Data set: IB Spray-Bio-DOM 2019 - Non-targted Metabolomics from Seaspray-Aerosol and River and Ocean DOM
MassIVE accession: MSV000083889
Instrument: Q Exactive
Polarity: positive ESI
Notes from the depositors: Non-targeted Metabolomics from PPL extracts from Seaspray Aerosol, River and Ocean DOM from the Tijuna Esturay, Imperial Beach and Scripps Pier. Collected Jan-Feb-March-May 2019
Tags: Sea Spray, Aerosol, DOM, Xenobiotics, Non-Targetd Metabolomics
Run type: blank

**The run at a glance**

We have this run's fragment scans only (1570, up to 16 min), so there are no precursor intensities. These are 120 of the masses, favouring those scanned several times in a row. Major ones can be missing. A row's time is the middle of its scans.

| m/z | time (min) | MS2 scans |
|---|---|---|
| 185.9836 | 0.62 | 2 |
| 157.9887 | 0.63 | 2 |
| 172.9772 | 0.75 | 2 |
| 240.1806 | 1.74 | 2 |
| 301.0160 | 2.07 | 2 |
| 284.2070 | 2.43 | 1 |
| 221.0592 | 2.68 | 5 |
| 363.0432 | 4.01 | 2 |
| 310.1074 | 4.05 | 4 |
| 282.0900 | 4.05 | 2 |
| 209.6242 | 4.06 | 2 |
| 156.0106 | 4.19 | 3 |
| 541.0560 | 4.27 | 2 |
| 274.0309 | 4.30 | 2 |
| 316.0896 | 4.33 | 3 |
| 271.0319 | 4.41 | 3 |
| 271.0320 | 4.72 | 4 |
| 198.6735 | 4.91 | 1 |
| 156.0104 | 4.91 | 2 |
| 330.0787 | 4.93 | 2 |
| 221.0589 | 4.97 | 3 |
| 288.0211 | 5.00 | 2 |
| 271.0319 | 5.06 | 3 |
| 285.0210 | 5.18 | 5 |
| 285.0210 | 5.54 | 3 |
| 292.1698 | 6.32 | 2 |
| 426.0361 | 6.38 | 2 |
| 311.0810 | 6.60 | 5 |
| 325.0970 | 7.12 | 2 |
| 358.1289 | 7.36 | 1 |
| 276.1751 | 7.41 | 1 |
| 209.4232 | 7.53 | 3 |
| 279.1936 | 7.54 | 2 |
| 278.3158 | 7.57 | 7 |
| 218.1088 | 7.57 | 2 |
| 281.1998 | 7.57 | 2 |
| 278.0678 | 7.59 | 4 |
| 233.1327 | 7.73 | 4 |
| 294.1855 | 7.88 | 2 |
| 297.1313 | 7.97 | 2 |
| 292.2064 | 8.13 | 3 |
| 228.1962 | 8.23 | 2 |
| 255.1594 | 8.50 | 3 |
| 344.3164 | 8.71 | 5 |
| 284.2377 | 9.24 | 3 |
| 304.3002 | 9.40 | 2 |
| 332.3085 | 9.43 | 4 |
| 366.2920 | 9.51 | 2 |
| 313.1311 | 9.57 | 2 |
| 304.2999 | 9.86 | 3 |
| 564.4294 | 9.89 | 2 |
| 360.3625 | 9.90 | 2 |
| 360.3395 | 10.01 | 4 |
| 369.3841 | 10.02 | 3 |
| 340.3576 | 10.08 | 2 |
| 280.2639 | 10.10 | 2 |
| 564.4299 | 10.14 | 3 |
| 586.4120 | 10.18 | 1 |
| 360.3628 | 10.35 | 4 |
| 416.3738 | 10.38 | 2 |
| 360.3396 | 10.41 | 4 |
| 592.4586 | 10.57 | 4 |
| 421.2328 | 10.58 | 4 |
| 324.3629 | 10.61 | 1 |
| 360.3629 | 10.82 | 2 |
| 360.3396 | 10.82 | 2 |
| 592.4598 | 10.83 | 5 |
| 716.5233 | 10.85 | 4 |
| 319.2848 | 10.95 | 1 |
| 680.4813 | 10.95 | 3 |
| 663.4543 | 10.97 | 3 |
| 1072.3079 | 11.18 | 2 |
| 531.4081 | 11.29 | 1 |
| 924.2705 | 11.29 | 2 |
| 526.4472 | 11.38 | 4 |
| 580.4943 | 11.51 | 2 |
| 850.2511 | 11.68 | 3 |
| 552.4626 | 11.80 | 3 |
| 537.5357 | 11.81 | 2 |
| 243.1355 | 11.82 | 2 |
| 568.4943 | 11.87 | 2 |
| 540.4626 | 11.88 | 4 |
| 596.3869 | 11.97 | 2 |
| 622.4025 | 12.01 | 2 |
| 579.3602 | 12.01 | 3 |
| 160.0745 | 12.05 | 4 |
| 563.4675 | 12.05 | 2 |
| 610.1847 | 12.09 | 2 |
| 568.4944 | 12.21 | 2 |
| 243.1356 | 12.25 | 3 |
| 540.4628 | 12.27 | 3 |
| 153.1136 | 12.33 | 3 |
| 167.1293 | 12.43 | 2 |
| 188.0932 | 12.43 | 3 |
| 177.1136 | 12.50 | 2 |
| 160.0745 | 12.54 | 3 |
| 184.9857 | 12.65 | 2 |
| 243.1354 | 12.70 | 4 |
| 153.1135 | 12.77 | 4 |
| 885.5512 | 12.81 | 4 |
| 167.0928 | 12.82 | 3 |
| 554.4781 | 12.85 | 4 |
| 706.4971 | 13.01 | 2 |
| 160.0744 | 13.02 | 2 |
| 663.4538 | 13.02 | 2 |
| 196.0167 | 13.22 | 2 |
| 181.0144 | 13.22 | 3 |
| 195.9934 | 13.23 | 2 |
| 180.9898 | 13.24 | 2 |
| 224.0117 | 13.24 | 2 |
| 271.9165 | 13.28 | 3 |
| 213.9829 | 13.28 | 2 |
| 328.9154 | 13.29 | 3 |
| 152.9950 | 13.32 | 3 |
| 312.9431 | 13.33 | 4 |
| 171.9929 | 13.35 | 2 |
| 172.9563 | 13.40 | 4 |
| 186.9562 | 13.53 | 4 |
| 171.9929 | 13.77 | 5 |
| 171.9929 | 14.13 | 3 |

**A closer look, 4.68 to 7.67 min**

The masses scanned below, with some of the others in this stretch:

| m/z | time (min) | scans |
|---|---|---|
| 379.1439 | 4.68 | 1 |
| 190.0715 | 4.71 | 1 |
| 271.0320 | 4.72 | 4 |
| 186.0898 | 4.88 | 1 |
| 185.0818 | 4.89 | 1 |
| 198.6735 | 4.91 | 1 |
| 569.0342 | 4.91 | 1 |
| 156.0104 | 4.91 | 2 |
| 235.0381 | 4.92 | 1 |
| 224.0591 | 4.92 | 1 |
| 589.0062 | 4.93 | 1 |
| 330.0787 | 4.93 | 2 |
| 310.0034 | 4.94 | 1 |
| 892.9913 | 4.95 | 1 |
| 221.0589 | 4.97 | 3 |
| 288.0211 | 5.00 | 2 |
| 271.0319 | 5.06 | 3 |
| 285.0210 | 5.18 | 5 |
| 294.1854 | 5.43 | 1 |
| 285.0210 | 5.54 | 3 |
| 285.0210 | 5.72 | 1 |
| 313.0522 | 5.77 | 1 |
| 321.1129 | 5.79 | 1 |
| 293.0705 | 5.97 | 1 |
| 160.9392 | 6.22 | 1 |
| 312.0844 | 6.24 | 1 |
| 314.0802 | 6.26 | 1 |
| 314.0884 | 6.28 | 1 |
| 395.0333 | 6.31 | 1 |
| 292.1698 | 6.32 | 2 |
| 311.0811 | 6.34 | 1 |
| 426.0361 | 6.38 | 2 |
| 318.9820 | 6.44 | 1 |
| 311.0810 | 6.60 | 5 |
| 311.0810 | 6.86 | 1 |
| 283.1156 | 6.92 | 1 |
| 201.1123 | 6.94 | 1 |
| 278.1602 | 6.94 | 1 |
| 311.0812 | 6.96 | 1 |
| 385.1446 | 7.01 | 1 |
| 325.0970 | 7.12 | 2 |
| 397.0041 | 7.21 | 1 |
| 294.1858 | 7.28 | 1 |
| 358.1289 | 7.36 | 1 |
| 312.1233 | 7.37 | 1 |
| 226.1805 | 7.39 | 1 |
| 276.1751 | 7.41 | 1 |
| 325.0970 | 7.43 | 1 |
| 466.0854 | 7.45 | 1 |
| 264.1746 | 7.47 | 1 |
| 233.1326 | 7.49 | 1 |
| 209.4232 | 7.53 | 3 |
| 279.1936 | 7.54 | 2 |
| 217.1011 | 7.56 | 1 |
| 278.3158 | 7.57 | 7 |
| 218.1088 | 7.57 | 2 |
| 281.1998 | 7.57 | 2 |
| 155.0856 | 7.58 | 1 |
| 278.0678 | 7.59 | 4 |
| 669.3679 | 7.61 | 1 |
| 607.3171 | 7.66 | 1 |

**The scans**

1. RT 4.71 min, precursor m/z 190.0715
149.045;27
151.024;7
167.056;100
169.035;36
Reads as siloxane background ion.

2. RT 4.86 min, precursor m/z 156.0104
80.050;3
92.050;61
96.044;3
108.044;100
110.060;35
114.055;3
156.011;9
Low-mass fragments fit 108.044 C6H6NO+, 92.050 C6H6N+. No formula scored well. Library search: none.

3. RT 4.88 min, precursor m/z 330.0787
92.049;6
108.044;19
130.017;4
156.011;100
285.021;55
Losses from the precursor: C2H7N to 285.021. Low-mass fragments fit 108.044 C6H6NO+, 92.049 C6H6N+. Tentative formulas, best first: C9H20N3O6S2+ 0.47. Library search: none.

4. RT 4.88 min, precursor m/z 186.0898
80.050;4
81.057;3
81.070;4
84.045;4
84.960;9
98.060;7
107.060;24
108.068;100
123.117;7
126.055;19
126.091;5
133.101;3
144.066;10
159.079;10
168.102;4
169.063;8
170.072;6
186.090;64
Losses from the precursor: HCN to 159.079. Low-mass fragments fit 170.072 C10H8N3+, 98.060 C5H8NO+. No formula scored well. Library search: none.

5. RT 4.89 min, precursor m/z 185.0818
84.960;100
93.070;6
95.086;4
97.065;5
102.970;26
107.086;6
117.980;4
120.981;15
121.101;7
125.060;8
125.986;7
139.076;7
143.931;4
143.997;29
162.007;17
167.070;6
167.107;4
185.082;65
C9H13O4+; most likely C9H12O4 as [M+H]+. No structure assigned. Some main peaks are unassigned, so the spectrum may be mixed.

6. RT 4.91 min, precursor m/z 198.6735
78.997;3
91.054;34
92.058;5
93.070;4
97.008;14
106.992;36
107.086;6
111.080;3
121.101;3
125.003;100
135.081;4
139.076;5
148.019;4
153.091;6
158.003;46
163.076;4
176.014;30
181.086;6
No formula scored well. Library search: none.

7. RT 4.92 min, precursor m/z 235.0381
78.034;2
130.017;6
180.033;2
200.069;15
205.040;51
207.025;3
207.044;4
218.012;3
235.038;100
Best ion formula, uncertain: C10H8ClN4O+.

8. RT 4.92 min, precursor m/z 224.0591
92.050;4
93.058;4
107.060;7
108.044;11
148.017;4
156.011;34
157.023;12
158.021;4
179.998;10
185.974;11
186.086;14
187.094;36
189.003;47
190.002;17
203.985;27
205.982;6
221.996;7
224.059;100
Low-mass fragments fit 108.044 C6H6NO+, 107.060 C6H7N2+, 92.050 C6H6N+. No formula scored well. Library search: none.

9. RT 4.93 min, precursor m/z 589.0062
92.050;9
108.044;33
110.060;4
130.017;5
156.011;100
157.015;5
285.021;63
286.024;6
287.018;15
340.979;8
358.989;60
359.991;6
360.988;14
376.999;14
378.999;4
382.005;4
Low-mass fragments fit 108.044 C6H6NO+, 92.050 C6H6N+. No formula scored well. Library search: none.

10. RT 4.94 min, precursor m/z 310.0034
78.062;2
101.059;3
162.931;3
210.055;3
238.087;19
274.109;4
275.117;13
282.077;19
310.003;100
Best ion formula, uncertain: C10H10ClN3NaO3S+. This ion alone may not settle the call.

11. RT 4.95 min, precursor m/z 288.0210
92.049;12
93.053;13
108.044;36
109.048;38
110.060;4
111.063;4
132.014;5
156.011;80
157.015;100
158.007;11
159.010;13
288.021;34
Ion formula C10H11ClN3O3S+; adduct and structure open.
Peaks: 92.049 C6H6N+ loss of C4H5ClN2O3S; 108.044 C6H6NO+ loss of C4H5ClN2O2S; 110.060 C6H8NO+ loss of C4H3ClN2O2S; 156.011 C6H6NO2S+ loss of C4H5ClN2O; 159.010 C6H7O3S+ loss of C4H4ClN3; 288.021 C10H11ClN3O3S+ (precursor)

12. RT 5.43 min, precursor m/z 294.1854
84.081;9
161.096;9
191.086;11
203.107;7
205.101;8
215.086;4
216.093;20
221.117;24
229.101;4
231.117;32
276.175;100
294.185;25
[M+H]+ of C20H23NO; best candidate, uncertain: E-10-Hydroxyamitriptyline, CN(C)CCC=C1c2ccccc2CC(O)c2ccccc21. Likely class: Dibenzocycloheptenes.
Structure candidates for C20H23NO [M+H]+, most likely first: E-10-Hydroxyamitriptyline, CN(C)CCC=C1c2ccccc2CC(O)c2ccccc21 (52%); CN(C)CCCC1(O)C=c2ccccc2=Cc2ccccc21 (4%); CN(C)CCCC1(O)c2ccccc2C=Cc2ccccc21 (4%); something else (40%)
Peaks: 84.081 C5H10N+; 161.096 C11H13O+ loss of C9H11N; 191.086 C15H11+ loss of C5H13NO; 205.101 C16H13+ loss of C4H11NO; 216.093 C17H12+•; 231.117 C18H15+; 276.175 C20H22N+ loss of H2O; 294.185 C20H24NO+ (precursor)

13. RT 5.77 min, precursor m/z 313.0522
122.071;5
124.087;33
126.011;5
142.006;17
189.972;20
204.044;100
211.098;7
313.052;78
Ion formula C12H14ClN4O2S+; adduct and structure open.

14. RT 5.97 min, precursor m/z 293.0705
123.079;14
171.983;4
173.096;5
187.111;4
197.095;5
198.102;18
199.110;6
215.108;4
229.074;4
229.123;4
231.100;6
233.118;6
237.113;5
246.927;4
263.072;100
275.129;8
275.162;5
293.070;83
Tentative formulas, best first: C12H13N4O3S+ 0.20. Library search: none.

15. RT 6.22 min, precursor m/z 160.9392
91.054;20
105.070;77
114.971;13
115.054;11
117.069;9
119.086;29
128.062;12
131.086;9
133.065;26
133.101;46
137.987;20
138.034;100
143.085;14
No formula scored well. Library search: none.

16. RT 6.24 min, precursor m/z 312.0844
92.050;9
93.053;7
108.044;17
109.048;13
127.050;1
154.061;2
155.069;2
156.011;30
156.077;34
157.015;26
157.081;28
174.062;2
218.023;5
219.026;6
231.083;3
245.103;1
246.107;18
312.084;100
[M+H]+ of C12H14N4O4S, probably Sulfadimethoxine, COc1cc(NS(=O)(=O)c2ccc(N)cc2)nc(OC)n1. Likely class: Benzene and substituted derivatives. What was isolated is the M+1 isotope of that ion.

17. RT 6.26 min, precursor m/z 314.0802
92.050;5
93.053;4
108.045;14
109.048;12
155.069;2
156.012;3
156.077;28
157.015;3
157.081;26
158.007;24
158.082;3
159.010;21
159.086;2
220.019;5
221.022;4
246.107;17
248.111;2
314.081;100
Low-mass fragments fit 156.077 C6H10N3O2+, 108.045 C6H6NO+, 92.050 C6H6N+. No formula scored well. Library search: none.

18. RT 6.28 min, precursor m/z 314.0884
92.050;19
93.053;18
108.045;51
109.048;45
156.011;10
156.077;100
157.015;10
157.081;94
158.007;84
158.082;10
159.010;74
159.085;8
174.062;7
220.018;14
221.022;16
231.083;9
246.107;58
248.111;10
Low-mass fragments fit 108.045 C6H6NO+, 92.050 C6H6N+. No formula scored well. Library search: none.

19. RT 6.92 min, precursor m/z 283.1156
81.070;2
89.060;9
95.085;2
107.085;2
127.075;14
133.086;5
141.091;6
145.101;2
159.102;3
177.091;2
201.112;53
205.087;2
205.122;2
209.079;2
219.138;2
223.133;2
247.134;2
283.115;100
Best ion formula, uncertain: C12H20NaO6+.
Structure candidates for C12H20O6 [M+Na]+, most likely first: COC1(C)CC(OC(C)=O)OC(C)C1OC(C)=O (10%); 2,2-bis(acetyloxymethyl)butyl acetate, CCC(COC(C)=O)(COC(C)=O)COC(C)=O (7%); something else (83%)
Peaks: 81.070 C6H9+; 89.060 C4H9O2+ loss of C8H11NaO4; 107.085 C8H11+ loss of C4H9NaO6; 127.075 C7H11O2+ loss of C5H9NaO4; 133.086 C6H13O3+ loss of C6H7NaO3; 141.091 C8H13O2+ loss of C4H7NaO4; 159.102 C8H15O3+ loss of C4H5NaO3; 177.091 C11H13O2+; 201.112 C10H17O4+ loss of C2H3NaO2; 205.087 C12H13O3+; 283.115 C12H20NaO6+ (precursor)

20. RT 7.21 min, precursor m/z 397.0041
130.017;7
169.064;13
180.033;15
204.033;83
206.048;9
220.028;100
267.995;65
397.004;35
C14H11Cl2N6O2S+; most likely C14H10Cl2N6O2S as [M+H]+. No structure assigned. Likely class: Benzene and substituted derivatives.
Peaks: 130.017 C4H5ClN3+; 180.033 C8H7ClN3+; 206.048 C10H9ClN3+ loss of C4H2ClN3O2S; 220.028 C10H7ClN3O+ loss of C4H4ClN3OS; 267.995 C10H7ClN3O2S+ loss of C4H4ClN3; 397.004 C14H11Cl2N6O2S+ (precursor)

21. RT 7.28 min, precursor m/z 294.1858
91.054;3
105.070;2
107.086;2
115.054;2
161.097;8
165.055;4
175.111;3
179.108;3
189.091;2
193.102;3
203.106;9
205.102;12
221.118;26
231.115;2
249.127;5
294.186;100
Best ion formula, uncertain: C20H24NO+. This ion alone may not settle the call.

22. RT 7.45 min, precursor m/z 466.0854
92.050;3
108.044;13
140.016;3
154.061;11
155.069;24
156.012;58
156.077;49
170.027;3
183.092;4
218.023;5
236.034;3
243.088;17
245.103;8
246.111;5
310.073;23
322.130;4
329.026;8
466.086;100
[M+H]+ of C18H19N5O6S2; best candidate, uncertain: COc1cc(NS(=O)(=O)c2ccc(NS(=O)(=O)c3ccc(N)cc3)cc2)nc(OC)n1. Likely class: Benzene and substituted derivatives.
Structure candidates for C18H19N5O6S2 [M+H]+, most likely first: COc1cc(NS(=O)(=O)c2ccc(NS(=O)(=O)c3ccc(N)cc3)cc2)nc(OC)n1 (64%); COc1ncnc(NS(=O)(=O)c2ccc(NS(=O)(=O)c3ccc(N)cc3)cc2)c1OC (8%); something else (28%)
Peaks: 92.050 C6H6N+; 108.044 C6H6NO+; 140.016 C6H6NOS+; 154.061 C6H8N3O2+; 155.069 C6H9N3O2+•; 156.012 C6H6NO2S+; 156.077 C6H10N3O2+; 170.027 C7H8NO2S+; 245.103 C12H13N4O2+; 310.073 C12H14N4O4S+•; 322.130 C17H16N5O2+ loss of CH4O4S2; 329.026 C12H13N2O5S2+ loss of C6H7N3O; 466.086 C18H20N5O6S2+ (precursor)

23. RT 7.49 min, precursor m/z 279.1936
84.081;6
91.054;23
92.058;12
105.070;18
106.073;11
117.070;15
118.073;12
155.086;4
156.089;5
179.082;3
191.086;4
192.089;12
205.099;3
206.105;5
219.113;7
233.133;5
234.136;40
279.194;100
Ion formula C20H24N+; adduct and structure open. What was isolated is the M+1 isotope of that ion.

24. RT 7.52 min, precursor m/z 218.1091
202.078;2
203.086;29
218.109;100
C12H13FN3+; most likely C12H12FN3 as [M+H]+. No structure assigned.
Peaks: 202.078 C11H9FN3+ loss of CH4; 203.086 C11H10FN3+•; 218.109 C12H13FN3+ (precursor)

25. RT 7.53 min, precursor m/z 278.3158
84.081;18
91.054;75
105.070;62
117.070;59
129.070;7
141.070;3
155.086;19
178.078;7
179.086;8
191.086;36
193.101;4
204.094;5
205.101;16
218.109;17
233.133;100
No formula scored well. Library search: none.

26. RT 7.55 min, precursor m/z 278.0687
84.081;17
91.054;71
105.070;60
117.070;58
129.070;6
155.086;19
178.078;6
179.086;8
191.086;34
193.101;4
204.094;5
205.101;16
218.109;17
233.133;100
Low-mass fragments fit 129.070 C10H9+, 117.070 C9H9+, 105.070 C8H9+, 91.054 C7H7+, 84.081 C5H10N+. Possible markers: 91.054 (benzyl or tropylium), 84.081 (lysine or pipecolate immonium). No formula scored well. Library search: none.

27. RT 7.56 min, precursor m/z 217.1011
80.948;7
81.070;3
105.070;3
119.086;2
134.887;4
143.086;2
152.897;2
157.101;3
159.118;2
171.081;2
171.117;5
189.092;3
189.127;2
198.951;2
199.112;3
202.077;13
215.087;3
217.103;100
Best ion formula, uncertain: C17H13+.

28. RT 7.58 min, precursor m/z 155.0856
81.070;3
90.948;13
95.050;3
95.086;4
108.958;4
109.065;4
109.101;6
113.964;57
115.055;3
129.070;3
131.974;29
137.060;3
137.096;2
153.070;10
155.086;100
Ion formula C12H11+; adduct and structure open. May be an in-source fragment.

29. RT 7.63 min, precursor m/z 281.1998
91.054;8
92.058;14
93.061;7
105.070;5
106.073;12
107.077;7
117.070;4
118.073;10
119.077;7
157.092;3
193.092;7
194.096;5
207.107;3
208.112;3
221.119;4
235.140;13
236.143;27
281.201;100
Losses from the precursor: C2H7N to 236.143. Low-mass fragments fit 117.070 C9H9+, 105.070 C8H9+, 91.054 C7H7+. Possible markers: 91.054 (benzyl or tropylium). No formula scored well. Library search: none.

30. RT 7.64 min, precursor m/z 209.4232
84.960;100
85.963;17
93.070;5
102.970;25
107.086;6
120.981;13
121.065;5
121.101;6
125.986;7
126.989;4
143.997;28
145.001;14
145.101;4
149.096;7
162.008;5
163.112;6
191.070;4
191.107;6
No formula scored well. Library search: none.

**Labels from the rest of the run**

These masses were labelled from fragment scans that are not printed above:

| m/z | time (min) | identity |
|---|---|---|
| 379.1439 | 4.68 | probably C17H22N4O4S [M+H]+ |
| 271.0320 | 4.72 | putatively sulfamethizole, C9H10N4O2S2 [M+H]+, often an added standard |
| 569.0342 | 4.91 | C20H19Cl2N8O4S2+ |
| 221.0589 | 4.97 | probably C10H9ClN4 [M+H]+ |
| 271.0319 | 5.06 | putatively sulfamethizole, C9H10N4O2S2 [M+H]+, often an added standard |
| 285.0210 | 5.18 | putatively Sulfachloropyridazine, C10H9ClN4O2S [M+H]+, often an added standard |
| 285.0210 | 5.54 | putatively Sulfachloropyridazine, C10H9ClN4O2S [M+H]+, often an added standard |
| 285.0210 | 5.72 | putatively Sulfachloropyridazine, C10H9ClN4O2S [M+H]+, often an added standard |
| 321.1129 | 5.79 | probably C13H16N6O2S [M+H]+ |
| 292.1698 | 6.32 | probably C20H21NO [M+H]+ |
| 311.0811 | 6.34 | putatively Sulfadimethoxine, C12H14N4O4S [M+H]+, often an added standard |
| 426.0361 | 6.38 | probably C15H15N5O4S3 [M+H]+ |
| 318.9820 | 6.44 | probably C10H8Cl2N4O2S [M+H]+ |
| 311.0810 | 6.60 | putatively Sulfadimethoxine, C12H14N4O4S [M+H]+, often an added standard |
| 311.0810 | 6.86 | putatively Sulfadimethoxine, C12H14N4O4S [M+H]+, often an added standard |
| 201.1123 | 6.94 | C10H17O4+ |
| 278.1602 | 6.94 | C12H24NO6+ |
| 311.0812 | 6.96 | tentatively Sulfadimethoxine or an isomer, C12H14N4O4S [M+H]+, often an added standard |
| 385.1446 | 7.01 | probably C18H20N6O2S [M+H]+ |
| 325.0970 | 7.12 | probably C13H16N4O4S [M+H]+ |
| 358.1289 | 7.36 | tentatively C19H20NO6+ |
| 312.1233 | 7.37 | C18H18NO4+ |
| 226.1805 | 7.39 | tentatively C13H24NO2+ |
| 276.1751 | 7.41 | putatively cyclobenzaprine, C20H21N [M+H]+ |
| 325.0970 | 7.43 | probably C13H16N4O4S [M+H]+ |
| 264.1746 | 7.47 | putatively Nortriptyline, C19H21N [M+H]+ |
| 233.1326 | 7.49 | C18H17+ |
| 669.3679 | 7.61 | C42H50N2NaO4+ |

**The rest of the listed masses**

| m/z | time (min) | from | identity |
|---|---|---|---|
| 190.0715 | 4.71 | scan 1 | probably a siloxane background ion |
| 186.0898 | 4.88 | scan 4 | unknown |
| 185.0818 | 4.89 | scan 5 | probably C9H12O4 [M+H]+ (the spectrum may be mixed) |
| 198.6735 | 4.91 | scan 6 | unknown |
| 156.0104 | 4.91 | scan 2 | unknown |
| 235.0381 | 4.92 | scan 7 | tentatively C10H8ClN4O+ |
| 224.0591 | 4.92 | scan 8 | unknown |
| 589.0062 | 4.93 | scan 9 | unknown |
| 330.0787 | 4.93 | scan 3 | unknown |
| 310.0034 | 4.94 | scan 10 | tentatively C10H10ClN3NaO3S+ |
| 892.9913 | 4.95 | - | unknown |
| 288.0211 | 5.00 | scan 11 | C10H11ClN3O3S+ |
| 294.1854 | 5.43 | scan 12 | tentatively E-10-Hydroxyamitriptyline, C20H23NO [M+H]+ |
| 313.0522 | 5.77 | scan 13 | probably C12H14ClN4O2S+ |
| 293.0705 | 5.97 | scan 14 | unknown |
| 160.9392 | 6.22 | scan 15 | unknown |
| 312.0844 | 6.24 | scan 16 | perhaps an isotope peak of C12H15N4O4S+ |
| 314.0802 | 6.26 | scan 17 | unknown |
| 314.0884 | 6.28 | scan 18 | unknown |
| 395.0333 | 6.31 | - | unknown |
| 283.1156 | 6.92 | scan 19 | tentatively C12H20NaO6+ |
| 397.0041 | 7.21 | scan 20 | probably C14H10Cl2N6O2S [M+H]+ |
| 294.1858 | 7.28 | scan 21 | tentatively C20H24NO+ |
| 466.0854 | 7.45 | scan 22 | tentatively COc1cc(NS(=O)(=O)c2ccc(NS(=O)(=O)c3ccc(N)cc3)cc2)nc(OC)n1, C18H19N5O6S2 [M+H]+, often an added standard |
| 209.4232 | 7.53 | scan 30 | unknown |
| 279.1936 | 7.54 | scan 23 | perhaps an isotope peak of C20H24N+ |
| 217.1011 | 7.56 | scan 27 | tentatively C17H13+ |
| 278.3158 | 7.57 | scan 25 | unknown |
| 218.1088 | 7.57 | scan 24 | probably C12H12FN3 [M+H]+ |
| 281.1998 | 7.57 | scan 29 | unknown |
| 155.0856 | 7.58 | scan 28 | probably C12H11+ |
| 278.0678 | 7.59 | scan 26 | unknown |
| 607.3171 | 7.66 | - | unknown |